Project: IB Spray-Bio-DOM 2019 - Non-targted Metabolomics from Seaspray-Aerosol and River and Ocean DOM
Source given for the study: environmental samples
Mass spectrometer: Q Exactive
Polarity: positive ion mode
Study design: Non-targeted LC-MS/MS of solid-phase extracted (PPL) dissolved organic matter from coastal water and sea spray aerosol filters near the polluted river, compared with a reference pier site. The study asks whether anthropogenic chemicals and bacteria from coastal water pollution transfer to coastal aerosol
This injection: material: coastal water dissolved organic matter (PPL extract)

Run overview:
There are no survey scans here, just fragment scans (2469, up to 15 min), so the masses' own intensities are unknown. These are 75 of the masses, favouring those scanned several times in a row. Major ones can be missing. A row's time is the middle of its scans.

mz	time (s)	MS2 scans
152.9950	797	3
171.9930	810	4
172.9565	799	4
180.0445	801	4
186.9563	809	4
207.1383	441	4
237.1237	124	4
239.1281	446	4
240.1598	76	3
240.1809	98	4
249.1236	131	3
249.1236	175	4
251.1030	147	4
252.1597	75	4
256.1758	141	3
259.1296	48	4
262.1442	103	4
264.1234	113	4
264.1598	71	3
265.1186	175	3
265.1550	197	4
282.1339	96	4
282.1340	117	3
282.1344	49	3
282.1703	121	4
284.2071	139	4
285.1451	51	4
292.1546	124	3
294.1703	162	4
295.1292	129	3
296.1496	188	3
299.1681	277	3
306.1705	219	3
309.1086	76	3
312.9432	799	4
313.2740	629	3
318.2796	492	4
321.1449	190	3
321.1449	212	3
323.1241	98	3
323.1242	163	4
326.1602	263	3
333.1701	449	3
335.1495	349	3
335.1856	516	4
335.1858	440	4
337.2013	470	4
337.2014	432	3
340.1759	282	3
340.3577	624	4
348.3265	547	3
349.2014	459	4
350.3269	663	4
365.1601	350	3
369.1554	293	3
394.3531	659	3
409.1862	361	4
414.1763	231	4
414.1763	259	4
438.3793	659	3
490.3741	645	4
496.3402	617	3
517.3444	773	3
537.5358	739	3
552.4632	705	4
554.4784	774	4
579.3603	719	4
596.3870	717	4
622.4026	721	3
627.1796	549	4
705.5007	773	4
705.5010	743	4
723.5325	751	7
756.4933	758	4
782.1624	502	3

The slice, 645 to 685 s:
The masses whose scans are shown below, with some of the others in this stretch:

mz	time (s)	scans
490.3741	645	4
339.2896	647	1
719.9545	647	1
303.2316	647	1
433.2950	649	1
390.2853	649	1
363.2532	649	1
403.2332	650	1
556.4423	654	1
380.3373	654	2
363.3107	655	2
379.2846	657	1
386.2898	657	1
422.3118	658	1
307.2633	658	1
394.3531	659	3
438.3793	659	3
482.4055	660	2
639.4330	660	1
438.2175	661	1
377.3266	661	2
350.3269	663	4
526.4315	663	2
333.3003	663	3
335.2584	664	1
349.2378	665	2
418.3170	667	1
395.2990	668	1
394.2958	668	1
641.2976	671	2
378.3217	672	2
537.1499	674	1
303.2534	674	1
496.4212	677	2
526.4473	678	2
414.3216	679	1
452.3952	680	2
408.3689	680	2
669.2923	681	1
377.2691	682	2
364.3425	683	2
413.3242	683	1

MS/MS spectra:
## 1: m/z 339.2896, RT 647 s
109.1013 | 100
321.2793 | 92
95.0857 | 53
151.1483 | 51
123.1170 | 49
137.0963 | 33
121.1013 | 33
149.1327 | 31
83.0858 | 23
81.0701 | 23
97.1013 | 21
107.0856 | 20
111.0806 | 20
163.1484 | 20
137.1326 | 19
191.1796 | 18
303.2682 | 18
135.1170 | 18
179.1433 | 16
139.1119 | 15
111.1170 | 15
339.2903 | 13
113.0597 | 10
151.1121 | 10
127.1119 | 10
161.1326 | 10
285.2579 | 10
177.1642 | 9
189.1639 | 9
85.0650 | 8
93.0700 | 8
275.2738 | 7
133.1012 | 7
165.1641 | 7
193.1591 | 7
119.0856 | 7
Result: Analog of FA 18:2; mass difference +58.0419, +C3H6O. Ion C21H39O3+, neutral C21H38O3. The link is tentative.
Peak formulas, by exact mass:
  m/z 81.0701 C6H9+
  m/z 83.0858 C6H11+
  m/z 93.0700 C7H9+
  m/z 95.0857 C7H11+
  m/z 97.1013 C7H13+
  m/z 107.0856 C8H11+
  m/z 109.1013 C8H13+
  m/z 111.0806 C7H11O+
  m/z 111.1170 C8H15+
  m/z 119.0856 C9H11+
  m/z 121.1013 C9H13+
  m/z 123.1170 C9H15+
  m/z 133.1012 C10H13+
  m/z 135.1170 C10H15+
  m/z 137.0963 C9H13O+
  m/z 137.1326 C10H17+
  m/z 139.1119 C9H15O+
  m/z 149.1327 C11H17+
  m/z 151.1121 C10H15O+
  m/z 151.1483 C11H19+
  m/z 161.1326 C12H17+
  m/z 163.1484 C12H19+
  m/z 165.1641 C12H21+
  m/z 179.1433 C12H19O+
  m/z 193.1591 C13H21O+
  m/z 303.2682 C21H35O+
  m/z 321.2793 C21H37O2+
  m/z 339.2903 C21H39O3+ precursor

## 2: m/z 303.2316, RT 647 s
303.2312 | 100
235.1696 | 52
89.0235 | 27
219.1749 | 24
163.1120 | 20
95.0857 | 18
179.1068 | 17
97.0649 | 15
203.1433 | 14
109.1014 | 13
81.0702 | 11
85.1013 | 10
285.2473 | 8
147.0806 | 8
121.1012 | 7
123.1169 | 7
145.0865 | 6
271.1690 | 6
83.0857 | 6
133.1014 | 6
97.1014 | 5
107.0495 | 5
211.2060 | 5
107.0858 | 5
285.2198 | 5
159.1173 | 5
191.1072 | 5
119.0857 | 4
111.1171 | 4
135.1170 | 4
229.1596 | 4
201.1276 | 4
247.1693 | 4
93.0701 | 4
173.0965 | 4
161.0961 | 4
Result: Composition C20H31O2+; not identified further. Estimated probability 1.00.
Peak formulas, by exact mass:
  m/z 81.0702 C6H9+
  m/z 83.0857 C6H11+
  m/z 85.1013 C6H13+
  m/z 93.0701 C7H9+
  m/z 95.0857 C7H11+
  m/z 97.0649 C6H9O+
  m/z 97.1014 C7H13+
  m/z 107.0495 C7H7O+
  m/z 107.0858 C8H11+
  m/z 109.1014 C8H13+
  m/z 111.1171 C8H15+
  m/z 119.0857 C9H11+
  m/z 121.1012 C9H13+
  m/z 123.1169 C9H15+
  m/z 133.1014 C10H13+
  m/z 135.1170 C10H15+
  m/z 147.0806 C10H11O+
  m/z 159.1173 C12H15+
  m/z 161.0961 C11H13O+
  m/z 163.1120 C11H15O+
  m/z 173.0965 C12H13O+
  m/z 179.1068 C11H15O2+
  m/z 191.1072 C12H15O2+
  m/z 201.1276 C14H17O+
  m/z 203.1433 C14H19O+
  m/z 211.2060 C14H27O+
  m/z 219.1749 C15H23O+
  m/z 229.1596 C16H21O+
  m/z 235.1696 C15H23O2+
  m/z 247.1693 C16H23O2+
  m/z 303.2312 C20H31O2+ precursor

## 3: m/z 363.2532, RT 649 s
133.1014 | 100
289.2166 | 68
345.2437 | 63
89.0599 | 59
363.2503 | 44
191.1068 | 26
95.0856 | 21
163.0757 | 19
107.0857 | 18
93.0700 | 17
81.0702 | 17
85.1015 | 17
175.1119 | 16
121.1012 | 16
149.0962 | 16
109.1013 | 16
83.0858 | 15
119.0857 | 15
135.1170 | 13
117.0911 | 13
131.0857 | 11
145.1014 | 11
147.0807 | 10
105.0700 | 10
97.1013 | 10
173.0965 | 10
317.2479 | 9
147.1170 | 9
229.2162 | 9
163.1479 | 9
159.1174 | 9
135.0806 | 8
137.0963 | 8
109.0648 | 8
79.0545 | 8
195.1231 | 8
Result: Composition C22H35O4+; not identified further. Estimated probability 1.00.
Peak formulas, by exact mass:
  m/z 79.0545 C6H7+
  m/z 81.0702 C6H9+
  m/z 83.0858 C6H11+
  m/z 85.1015 C6H13+
  m/z 93.0700 C7H9+
  m/z 95.0856 C7H11+
  m/z 97.1013 C7H13+
  m/z 105.0700 C8H9+
  m/z 107.0857 C8H11+
  m/z 109.0648 C7H9O+
  m/z 109.1013 C8H13+
  m/z 117.0911 C6H13O2+
  m/z 119.0857 C9H11+
  m/z 121.1012 C9H13+
  m/z 131.0857 C10H11+
  m/z 133.1014 C10H13+
  m/z 135.0806 C9H11O+
  m/z 135.1170 C10H15+
  m/z 137.0963 C9H13O+
  m/z 145.1014 C11H13+
  m/z 147.0807 C10H11O+
  m/z 147.1170 C11H15+
  m/z 149.0962 C10H13O+
  m/z 159.1174 C12H15+
  m/z 163.0757 C10H11O2+
  m/z 163.1479 C12H19+
  m/z 173.0965 C12H13O+
  m/z 175.1119 C12H15O+
  m/z 191.1068 C12H15O2+
  m/z 229.2162 C14H29O2+
  m/z 289.2166 C19H29O2+
  m/z 317.2479 C21H33O2+
  m/z 345.2437 C22H33O3+
  m/z 363.2503 C22H35O4+ precursor

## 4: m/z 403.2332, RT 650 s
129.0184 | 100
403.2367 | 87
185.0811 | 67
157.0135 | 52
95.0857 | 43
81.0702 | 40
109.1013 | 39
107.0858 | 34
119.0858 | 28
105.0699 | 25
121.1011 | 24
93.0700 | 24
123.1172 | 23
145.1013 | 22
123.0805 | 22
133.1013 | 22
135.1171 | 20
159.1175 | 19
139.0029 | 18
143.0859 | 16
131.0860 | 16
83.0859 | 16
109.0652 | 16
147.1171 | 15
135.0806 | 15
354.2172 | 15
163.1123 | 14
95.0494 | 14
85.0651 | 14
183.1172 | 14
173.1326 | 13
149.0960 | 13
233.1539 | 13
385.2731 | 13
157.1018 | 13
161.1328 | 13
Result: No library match. No formula scored well. Fragments with one fitting formula: 173.1326 C13H17+, 163.1123 C11H15O+, 161.1328 C12H17+, 159.1175 C12H15+, 157.1018 C12H13+, 157.0135 C6H5O5+, 149.0960 C10H13O+, 147.1171 C11H15+, 145.1013 C11H13+, 143.0859 C11H11+, 135.1171 C10H15+, 135.0806 C9H11O+, 133.1013 C10H13+, 131.0860 C10H11+, 129.0184 C5H5O4+, 123.1172 C9H15+, 123.0805 C8H11O+, 121.1011 C9H13+, 119.0858 C9H11+, 109.1013 C8H13+, 109.0652 C7H9O+, 107.0858 C8H11+, 105.0699 C8H9+, 95.0857 C7H11+, 95.0494 C6H7O+, 93.0700 C7H9+, 85.0651 C5H9O+, 83.0859 C6H11+, 81.0702 C6H9+.

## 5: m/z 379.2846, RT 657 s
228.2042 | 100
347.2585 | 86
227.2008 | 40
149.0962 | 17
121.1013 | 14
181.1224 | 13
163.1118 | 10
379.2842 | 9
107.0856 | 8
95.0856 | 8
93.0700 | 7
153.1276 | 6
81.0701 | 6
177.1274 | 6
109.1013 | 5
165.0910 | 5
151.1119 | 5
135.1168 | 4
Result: Composition C23H39O4+; not identified further. Estimated probability 0.99.
Peak formulas, by exact mass:
  m/z 81.0701 C6H9+
  m/z 93.0700 C7H9+
  m/z 95.0856 C7H11+
  m/z 107.0856 C8H11+
  m/z 109.1013 C8H13+
  m/z 121.1013 C9H13+
  m/z 135.1168 C10H15+
  m/z 149.0962 C10H13O+
  m/z 151.1119 C10H15O+
  m/z 153.1276 C10H17O+
  m/z 163.1118 C11H15O+
  m/z 165.0910 C10H13O2+
  m/z 177.1274 C12H17O+
  m/z 181.1224 C11H17O2+
  m/z 227.2008 C14H27O2+
  m/z 347.2585 C22H35O3+
  m/z 379.2842 C23H39O4+ precursor

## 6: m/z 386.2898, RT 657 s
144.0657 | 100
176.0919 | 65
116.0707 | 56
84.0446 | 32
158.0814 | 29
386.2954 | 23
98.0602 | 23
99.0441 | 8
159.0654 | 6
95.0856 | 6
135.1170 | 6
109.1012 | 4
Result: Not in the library, but it fragments like aminoadipic-acid-C14:0 (CCCCCCCCCCCCCC(=O)NC(CCCC(=O)O)C(=O)O) offset by +14.0157 = +CH2. Likely C21H39NO5, observed as [M+H]+. Most simply one more CH2 (methylated form or homolog), position undetermined.
Peak formulas, by exact mass:
  m/z 84.0446 C4H6NO+
  m/z 95.0856 C7H11+
  m/z 98.0602 C5H8NO+
  m/z 109.1012 C8H13+
  m/z 116.0707 C5H10NO2+
  m/z 144.0657 C6H10NO3+
  m/z 158.0814 C7H12NO3+
  m/z 159.0654 C7H11O4+
  m/z 176.0919 C7H14NO4+

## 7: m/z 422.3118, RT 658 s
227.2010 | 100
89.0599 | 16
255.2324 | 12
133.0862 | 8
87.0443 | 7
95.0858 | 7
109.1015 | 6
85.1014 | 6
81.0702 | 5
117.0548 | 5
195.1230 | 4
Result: Ion formula probably C21H44NO7+. Estimated probability 0.82.
Peak formulas, by exact mass:
  m/z 81.0702 C6H9+
  m/z 85.1014 C6H13+
  m/z 87.0443 C4H7O2+
  m/z 89.0599 C4H9O2+
  m/z 95.0858 C7H11+
  m/z 109.1015 C8H13+
  m/z 117.0548 C5H9O3+
  m/z 133.0862 C6H13O3+
  m/z 195.1230 C8H19O5+
  m/z 227.2010 C14H27O2+
  m/z 255.2324 C16H31O2+

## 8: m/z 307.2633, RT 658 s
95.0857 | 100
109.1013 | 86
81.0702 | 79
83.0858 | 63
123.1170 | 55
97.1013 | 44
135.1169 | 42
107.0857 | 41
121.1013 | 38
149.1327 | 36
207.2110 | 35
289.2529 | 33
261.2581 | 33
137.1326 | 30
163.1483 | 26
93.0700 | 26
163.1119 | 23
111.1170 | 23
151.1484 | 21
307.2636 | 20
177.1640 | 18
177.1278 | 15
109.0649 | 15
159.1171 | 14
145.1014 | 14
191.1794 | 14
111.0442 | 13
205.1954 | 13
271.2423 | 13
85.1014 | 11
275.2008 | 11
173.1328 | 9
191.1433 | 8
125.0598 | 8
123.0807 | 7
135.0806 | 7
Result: Ion C20H35O2+, likely [M+H]+ of C20H34O2; structure open. Estimated probability 0.79.
Peak formulas, by exact mass:
  m/z 81.0702 C6H9+
  m/z 83.0858 C6H11+
  m/z 85.1014 C6H13+
  m/z 93.0700 C7H9+
  m/z 95.0857 C7H11+
  m/z 97.1013 C7H13+
  m/z 107.0857 C8H11+
  m/z 109.0649 C7H9O+
  m/z 109.1013 C8H13+
  m/z 111.0442 C6H7O2+
  m/z 111.1170 C8H15+
  m/z 121.1013 C9H13+
  m/z 123.0807 C8H11O+
  m/z 123.1170 C9H15+
  m/z 125.0598 C7H9O2+
  m/z 135.0806 C9H11O+
  m/z 135.1169 C10H15+
  m/z 137.1326 C10H17+
  m/z 145.1014 C11H13+
  m/z 149.1327 C11H17+
  m/z 151.1484 C11H19+
  m/z 159.1171 C12H15+
  m/z 163.1119 C11H15O+
  m/z 163.1483 C12H19+
  m/z 177.1278 C12H17O+
  m/z 177.1640 C13H21+
  m/z 191.1433 C13H19O+
  m/z 191.1794 C14H23+
  m/z 205.1954 C15H25+
  m/z 207.2110 C15H27+
  m/z 261.2581 C19H33+
  m/z 271.2423 C20H31+
  m/z 289.2529 C20H33O+
  m/z 307.2636 C20H35O2+ precursor

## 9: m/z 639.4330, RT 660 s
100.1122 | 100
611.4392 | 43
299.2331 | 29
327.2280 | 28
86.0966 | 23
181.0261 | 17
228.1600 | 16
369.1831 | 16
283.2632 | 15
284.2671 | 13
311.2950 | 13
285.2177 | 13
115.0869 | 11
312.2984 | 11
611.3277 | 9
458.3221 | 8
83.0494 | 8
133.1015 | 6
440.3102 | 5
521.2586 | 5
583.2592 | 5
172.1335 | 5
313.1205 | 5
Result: Ion C33H59N4O8+, likely [M+H]+ of C33H58N4O8; structure open. Estimated probability 0.95.
Peak formulas, by exact mass:
  m/z 83.0494 C5H7O+
  m/z 86.0966 C5H12N+
  m/z 100.1122 C6H14N+
  m/z 115.0869 C5H11N2O+
  m/z 133.1015 C10H13+
  m/z 172.1335 C9H18NO2+
  m/z 228.1600 C12H22NO3+
  m/z 283.2632 C18H35O2+
  m/z 285.2177 C15H29N2O3+
  m/z 299.2331 C16H31N2O3+
  m/z 311.2950 C20H39O2+
  m/z 327.2280 C17H31N2O4+
  m/z 458.3221 C23H44N3O6+
  m/z 611.4392 C32H59N4O7+

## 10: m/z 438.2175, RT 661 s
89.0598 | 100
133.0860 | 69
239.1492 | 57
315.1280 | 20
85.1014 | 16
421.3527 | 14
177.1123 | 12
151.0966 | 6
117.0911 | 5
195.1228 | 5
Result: Ion C21H38Cl2NO4+, likely [M+NH4]+ of C21H34Cl2O4; structure open. Estimated probability 0.75.
Possible structures for C21H34Cl2O4 [M+NH4]+ (probability):
  CCCCCCCCCc1cc(Cl)c(OCCOCCOCCO)c(Cl)c1 (in silico) (0.09)
  CCCCCCCCCc1cc(Cl)cc(Cl)c1OCCOCCOCCO (in silico) (0.03)
  something else (0.88)
Peak formulas, by exact mass:
  m/z 85.1014 C6H13+
  m/z 117.0911 C6H13O2+
  m/z 151.0966 C6H15O4+

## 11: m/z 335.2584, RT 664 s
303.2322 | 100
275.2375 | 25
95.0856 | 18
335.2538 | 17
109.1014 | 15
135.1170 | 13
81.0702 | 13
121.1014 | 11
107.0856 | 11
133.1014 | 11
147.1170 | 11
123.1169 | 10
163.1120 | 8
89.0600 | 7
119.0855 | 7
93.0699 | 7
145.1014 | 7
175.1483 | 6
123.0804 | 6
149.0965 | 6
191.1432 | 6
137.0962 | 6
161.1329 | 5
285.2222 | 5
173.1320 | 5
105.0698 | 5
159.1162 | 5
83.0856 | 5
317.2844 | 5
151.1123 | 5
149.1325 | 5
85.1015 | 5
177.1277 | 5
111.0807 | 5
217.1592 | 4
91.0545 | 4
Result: Ion C21H35O3+, likely [M+H]+ of C21H34O3; structure open. Estimated probability 0.89.
Peak formulas, by exact mass:
  m/z 81.0702 C6H9+
  m/z 83.0856 C6H11+
  m/z 85.1015 C6H13+
  m/z 91.0545 C7H7+
  m/z 93.0699 C7H9+
  m/z 95.0856 C7H11+
  m/z 105.0698 C8H9+
  m/z 107.0856 C8H11+
  m/z 109.1014 C8H13+
  m/z 111.0807 C7H11O+
  m/z 119.0855 C9H11+
  m/z 121.1014 C9H13+
  m/z 123.0804 C8H11O+
  m/z 123.1169 C9H15+
  m/z 133.1014 C10H13+
  m/z 135.1170 C10H15+
  m/z 137.0962 C9H13O+
  m/z 145.1014 C11H13+
  m/z 147.1170 C11H15+
  m/z 149.0965 C10H13O+
  m/z 149.1325 C11H17+
  m/z 151.1123 C10H15O+
  m/z 159.1162 C12H15+
  m/z 161.1329 C12H17+
  m/z 163.1120 C11H15O+
  m/z 173.1320 C13H17+
  m/z 175.1483 C13H19+
  m/z 177.1277 C12H17O+
  m/z 191.1432 C13H19O+
  m/z 217.1592 C15H21O+
  m/z 275.2375 C19H31O+
  m/z 285.2222 C20H29O+
  m/z 303.2322 C20H31O2+

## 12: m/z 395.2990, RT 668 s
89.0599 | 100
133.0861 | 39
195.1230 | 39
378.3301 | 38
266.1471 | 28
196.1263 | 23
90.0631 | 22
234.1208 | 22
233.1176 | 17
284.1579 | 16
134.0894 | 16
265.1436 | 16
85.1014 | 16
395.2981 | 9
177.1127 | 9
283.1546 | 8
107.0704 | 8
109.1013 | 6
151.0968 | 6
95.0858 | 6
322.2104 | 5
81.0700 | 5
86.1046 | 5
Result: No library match. No formula scored well. Fragments with one fitting formula: 151.0968 C6H15O4+, 133.0861 C6H13O3+, 109.1013 C8H13+, 107.0704 C4H11O3+, 95.0858 C7H11+, 89.0599 C4H9O2+, 85.1014 C6H13+. Often a marker: 133.0861 (polyethylene glycol unit), 89.0599 (polyethylene glycol unit); isomers are possible.

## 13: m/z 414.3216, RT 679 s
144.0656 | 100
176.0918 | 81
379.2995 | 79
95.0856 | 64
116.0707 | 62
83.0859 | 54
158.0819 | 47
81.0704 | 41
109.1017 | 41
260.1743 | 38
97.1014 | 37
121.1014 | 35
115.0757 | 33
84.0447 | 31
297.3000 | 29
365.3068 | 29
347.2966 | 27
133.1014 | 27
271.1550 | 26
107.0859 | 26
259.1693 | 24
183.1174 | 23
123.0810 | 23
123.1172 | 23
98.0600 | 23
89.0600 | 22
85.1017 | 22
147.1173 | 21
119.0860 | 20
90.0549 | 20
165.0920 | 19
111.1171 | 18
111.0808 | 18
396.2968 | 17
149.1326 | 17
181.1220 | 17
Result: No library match. No formula scored well. Fragments with one fitting formula: 149.1326 C11H17+, 147.1173 C11H15+, 144.0656 C6H10NO3+, 133.1014 C10H13+, 123.1172 C9H15+, 123.0810 C8H11O+, 121.1014 C9H13+, 119.0860 C9H11+, 116.0707 C5H10NO2+, 115.0757 C6H11O2+, 111.1171 C8H15+, 111.0808 C7H11O+, 109.1017 C8H13+, 107.0859 C8H11+, 98.0600 C5H8NO+, 97.1014 C7H13+, 95.0856 C7H11+, 90.0549 C3H8NO2+, 89.0600 C4H9O2+, 85.1017 C6H13+, 84.0447 C4H6NO+, 83.0859 C6H11+, 81.0704 C6H9+. Often a marker: 89.0600 (polyethylene glycol unit), 84.0447 (glutamate or glutamine fragment); isomers are possible.

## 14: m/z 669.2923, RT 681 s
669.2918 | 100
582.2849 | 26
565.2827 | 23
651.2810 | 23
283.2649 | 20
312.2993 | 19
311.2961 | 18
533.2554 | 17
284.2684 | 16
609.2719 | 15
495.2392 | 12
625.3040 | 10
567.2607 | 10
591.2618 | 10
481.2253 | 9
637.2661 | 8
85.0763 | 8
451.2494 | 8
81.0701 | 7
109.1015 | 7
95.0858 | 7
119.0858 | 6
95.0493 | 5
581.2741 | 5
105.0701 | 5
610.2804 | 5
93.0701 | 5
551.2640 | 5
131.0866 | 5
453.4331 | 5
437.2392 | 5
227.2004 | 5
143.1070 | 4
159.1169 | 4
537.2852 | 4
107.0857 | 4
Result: Ion formula probably C37H41N4O8+. Estimated probability 0.81.
Peak formulas, by exact mass:
  m/z 81.0701 C6H9+
  m/z 85.0763 C4H9N2+
  m/z 93.0701 C7H9+
  m/z 95.0493 C6H7O+
  m/z 95.0858 C7H11+
  m/z 105.0701 C8H9+
  m/z 107.0857 C8H11+
  m/z 109.1015 C8H13+
  m/z 119.0858 C9H11+
  m/z 131.0866 C10H11+
  m/z 143.1070 C8H15O2+
  m/z 159.1169 C12H15+
  m/z 227.2004 C14H27O2+
  m/z 437.2392 C21H33N4O6+
  m/z 565.2827 C34H37N4O4+
  m/z 567.2607 C33H35N4O5+
  m/z 582.2849 C36H40NO6+
  m/z 591.2618 C35H35N4O5+
  m/z 609.2719 C35H37N4O6+
  m/z 625.3040 C36H41N4O6+
  m/z 637.2661 C36H37N4O7+
  m/z 651.2810 C37H39N4O7+
  m/z 669.2918 C37H41N4O8+ precursor

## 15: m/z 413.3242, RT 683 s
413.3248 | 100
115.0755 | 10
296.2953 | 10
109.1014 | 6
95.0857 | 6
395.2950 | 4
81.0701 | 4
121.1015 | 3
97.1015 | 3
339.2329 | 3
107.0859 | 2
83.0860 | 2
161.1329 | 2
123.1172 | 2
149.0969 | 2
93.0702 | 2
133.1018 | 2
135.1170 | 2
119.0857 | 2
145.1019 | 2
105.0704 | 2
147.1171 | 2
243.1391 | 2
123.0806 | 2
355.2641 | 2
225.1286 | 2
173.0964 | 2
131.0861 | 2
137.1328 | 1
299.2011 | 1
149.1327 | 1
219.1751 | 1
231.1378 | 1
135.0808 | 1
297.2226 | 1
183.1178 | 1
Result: Tentatively 2-[2-[2-(2-tetradecoxyethoxy)ethoxy]ethoxy]ethanol, CCCCCCCCCCCCCCOCCOCCOCCOCCO or a related isomer (C22H46O5, [M+Na]+). This ion alone may not settle the call. Estimated probability 0.63.
Peak formulas, by exact mass:
  m/z 81.0701 C6H9+
  m/z 83.0860 C6H11+
  m/z 93.0702 C7H9+
  m/z 95.0857 C7H11+
  m/z 97.1015 C7H13+
  m/z 105.0704 C8H9+
  m/z 107.0859 C8H11+
  m/z 109.1014 C8H13+
  m/z 115.0755 C6H11O2+
  m/z 119.0857 C9H11+
  m/z 121.1015 C9H13+
  m/z 123.0806 C8H11O+
  m/z 123.1172 C9H15+
  m/z 131.0861 C10H11+
  m/z 133.1018 C10H13+
  m/z 135.0808 C9H11O+
  m/z 135.1170 C10H15+
  m/z 137.1328 C10H17+
  m/z 145.1019 C11H13+
  m/z 147.1171 C11H15+
  m/z 149.0969 C10H13O+
  m/z 149.1327 C11H17+
  m/z 161.1329 C12H17+
  m/z 219.1751 C15H23O+
  m/z 413.3248 C22H46NaO5+ precursor

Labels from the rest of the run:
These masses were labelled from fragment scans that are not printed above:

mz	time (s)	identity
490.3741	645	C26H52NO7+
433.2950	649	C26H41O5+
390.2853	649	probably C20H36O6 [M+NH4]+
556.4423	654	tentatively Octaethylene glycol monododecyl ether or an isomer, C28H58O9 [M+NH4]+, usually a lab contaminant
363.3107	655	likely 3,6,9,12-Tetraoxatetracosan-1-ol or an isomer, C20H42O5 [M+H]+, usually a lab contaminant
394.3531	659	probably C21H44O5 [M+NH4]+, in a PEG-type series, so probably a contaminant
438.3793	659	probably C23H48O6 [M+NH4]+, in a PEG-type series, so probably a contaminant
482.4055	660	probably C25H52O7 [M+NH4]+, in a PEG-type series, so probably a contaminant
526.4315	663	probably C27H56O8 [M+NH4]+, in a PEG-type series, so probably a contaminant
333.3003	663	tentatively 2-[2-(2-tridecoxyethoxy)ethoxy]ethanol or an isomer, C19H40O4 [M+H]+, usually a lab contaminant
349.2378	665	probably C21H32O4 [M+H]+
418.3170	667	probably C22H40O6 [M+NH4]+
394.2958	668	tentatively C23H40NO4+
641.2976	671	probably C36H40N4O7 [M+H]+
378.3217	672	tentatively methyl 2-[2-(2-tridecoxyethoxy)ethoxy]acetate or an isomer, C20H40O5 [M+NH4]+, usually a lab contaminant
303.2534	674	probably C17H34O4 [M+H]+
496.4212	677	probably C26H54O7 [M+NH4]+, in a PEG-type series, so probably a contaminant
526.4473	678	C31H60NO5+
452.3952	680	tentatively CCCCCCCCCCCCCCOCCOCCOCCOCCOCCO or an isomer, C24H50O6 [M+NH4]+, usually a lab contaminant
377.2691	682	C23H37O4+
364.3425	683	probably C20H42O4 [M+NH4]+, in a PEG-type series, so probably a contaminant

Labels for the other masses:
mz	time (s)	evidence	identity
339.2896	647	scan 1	C21H39O3+
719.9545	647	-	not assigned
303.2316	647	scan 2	C20H31O2+
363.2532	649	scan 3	C22H35O4+
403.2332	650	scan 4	not assigned
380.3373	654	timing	probably [M+NH4]+ of the molecule that gives 363.3107 (likely 3,6,9,12-Tetraoxatetracosan-1-ol or an isomer), usually a lab contaminant
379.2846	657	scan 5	C23H39O4+
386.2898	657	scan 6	probably C21H39NO5 [M+H]+
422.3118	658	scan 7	tentatively C21H44NO7+
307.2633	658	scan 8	probably C20H34O2 [M+H]+
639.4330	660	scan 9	probably C33H58N4O8 [M+H]+
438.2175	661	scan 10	probably C21H34Cl2O4 [M+NH4]+
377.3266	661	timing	probably [M+H]+ of the molecule that gives 394.3531 (C21H44O5), in a PEG-type series, so probably a contaminant
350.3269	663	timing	probably [M+NH4]+ of the molecule that gives 333.3003 (tentatively 2-[2-(2-tridecoxyethoxy)ethoxy]ethanol or an isomer), usually a lab contaminant
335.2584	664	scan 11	probably C21H34O3 [M+H]+
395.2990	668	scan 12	not assigned
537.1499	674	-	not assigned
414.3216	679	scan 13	not assigned
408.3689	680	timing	probably [M+NH4]+ of the molecule that gives 413.3242 (C22H46O5), usually a lab contaminant
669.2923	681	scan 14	tentatively C37H41N4O8+
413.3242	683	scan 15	tentatively 2-[2-[2-(2-tetradecoxyethoxy)ethoxy]ethoxy]ethanol or an isomer, C22H46O5 [M+Na]+, usually a lab contaminant

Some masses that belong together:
- At 655 s, 2 masses probably come from one molecule, likely 3,6,9,12-Tetraoxatetracosan-1-ol or an isomer (C20H42O5), usually a lab contaminant: 363.3107 [M+H]+ and 380.3373 [M+NH4]+.
- At 659 s, 2 masses probably come from one molecule, C21H44O5, in a PEG-type series, so probably a contaminant: 394.3531 [M+NH4]+ and 377.3266 [M+H]+.
- At 663 s, 2 masses probably come from one molecule, tentatively 2-[2-(2-tridecoxyethoxy)ethoxy]ethanol or an isomer (C19H40O4), usually a lab contaminant: 333.3003 [M+H]+ and 350.3269 [M+NH4]+.
- At 683 s, 2 masses probably come from one molecule, tentatively 2-[2-[2-(2-tetradecoxyethoxy)ethoxy]ethoxy]ethanol or an isomer (C22H46O5), usually a lab contaminant: 413.3242 [M+Na]+ and 408.3689 [M+NH4]+.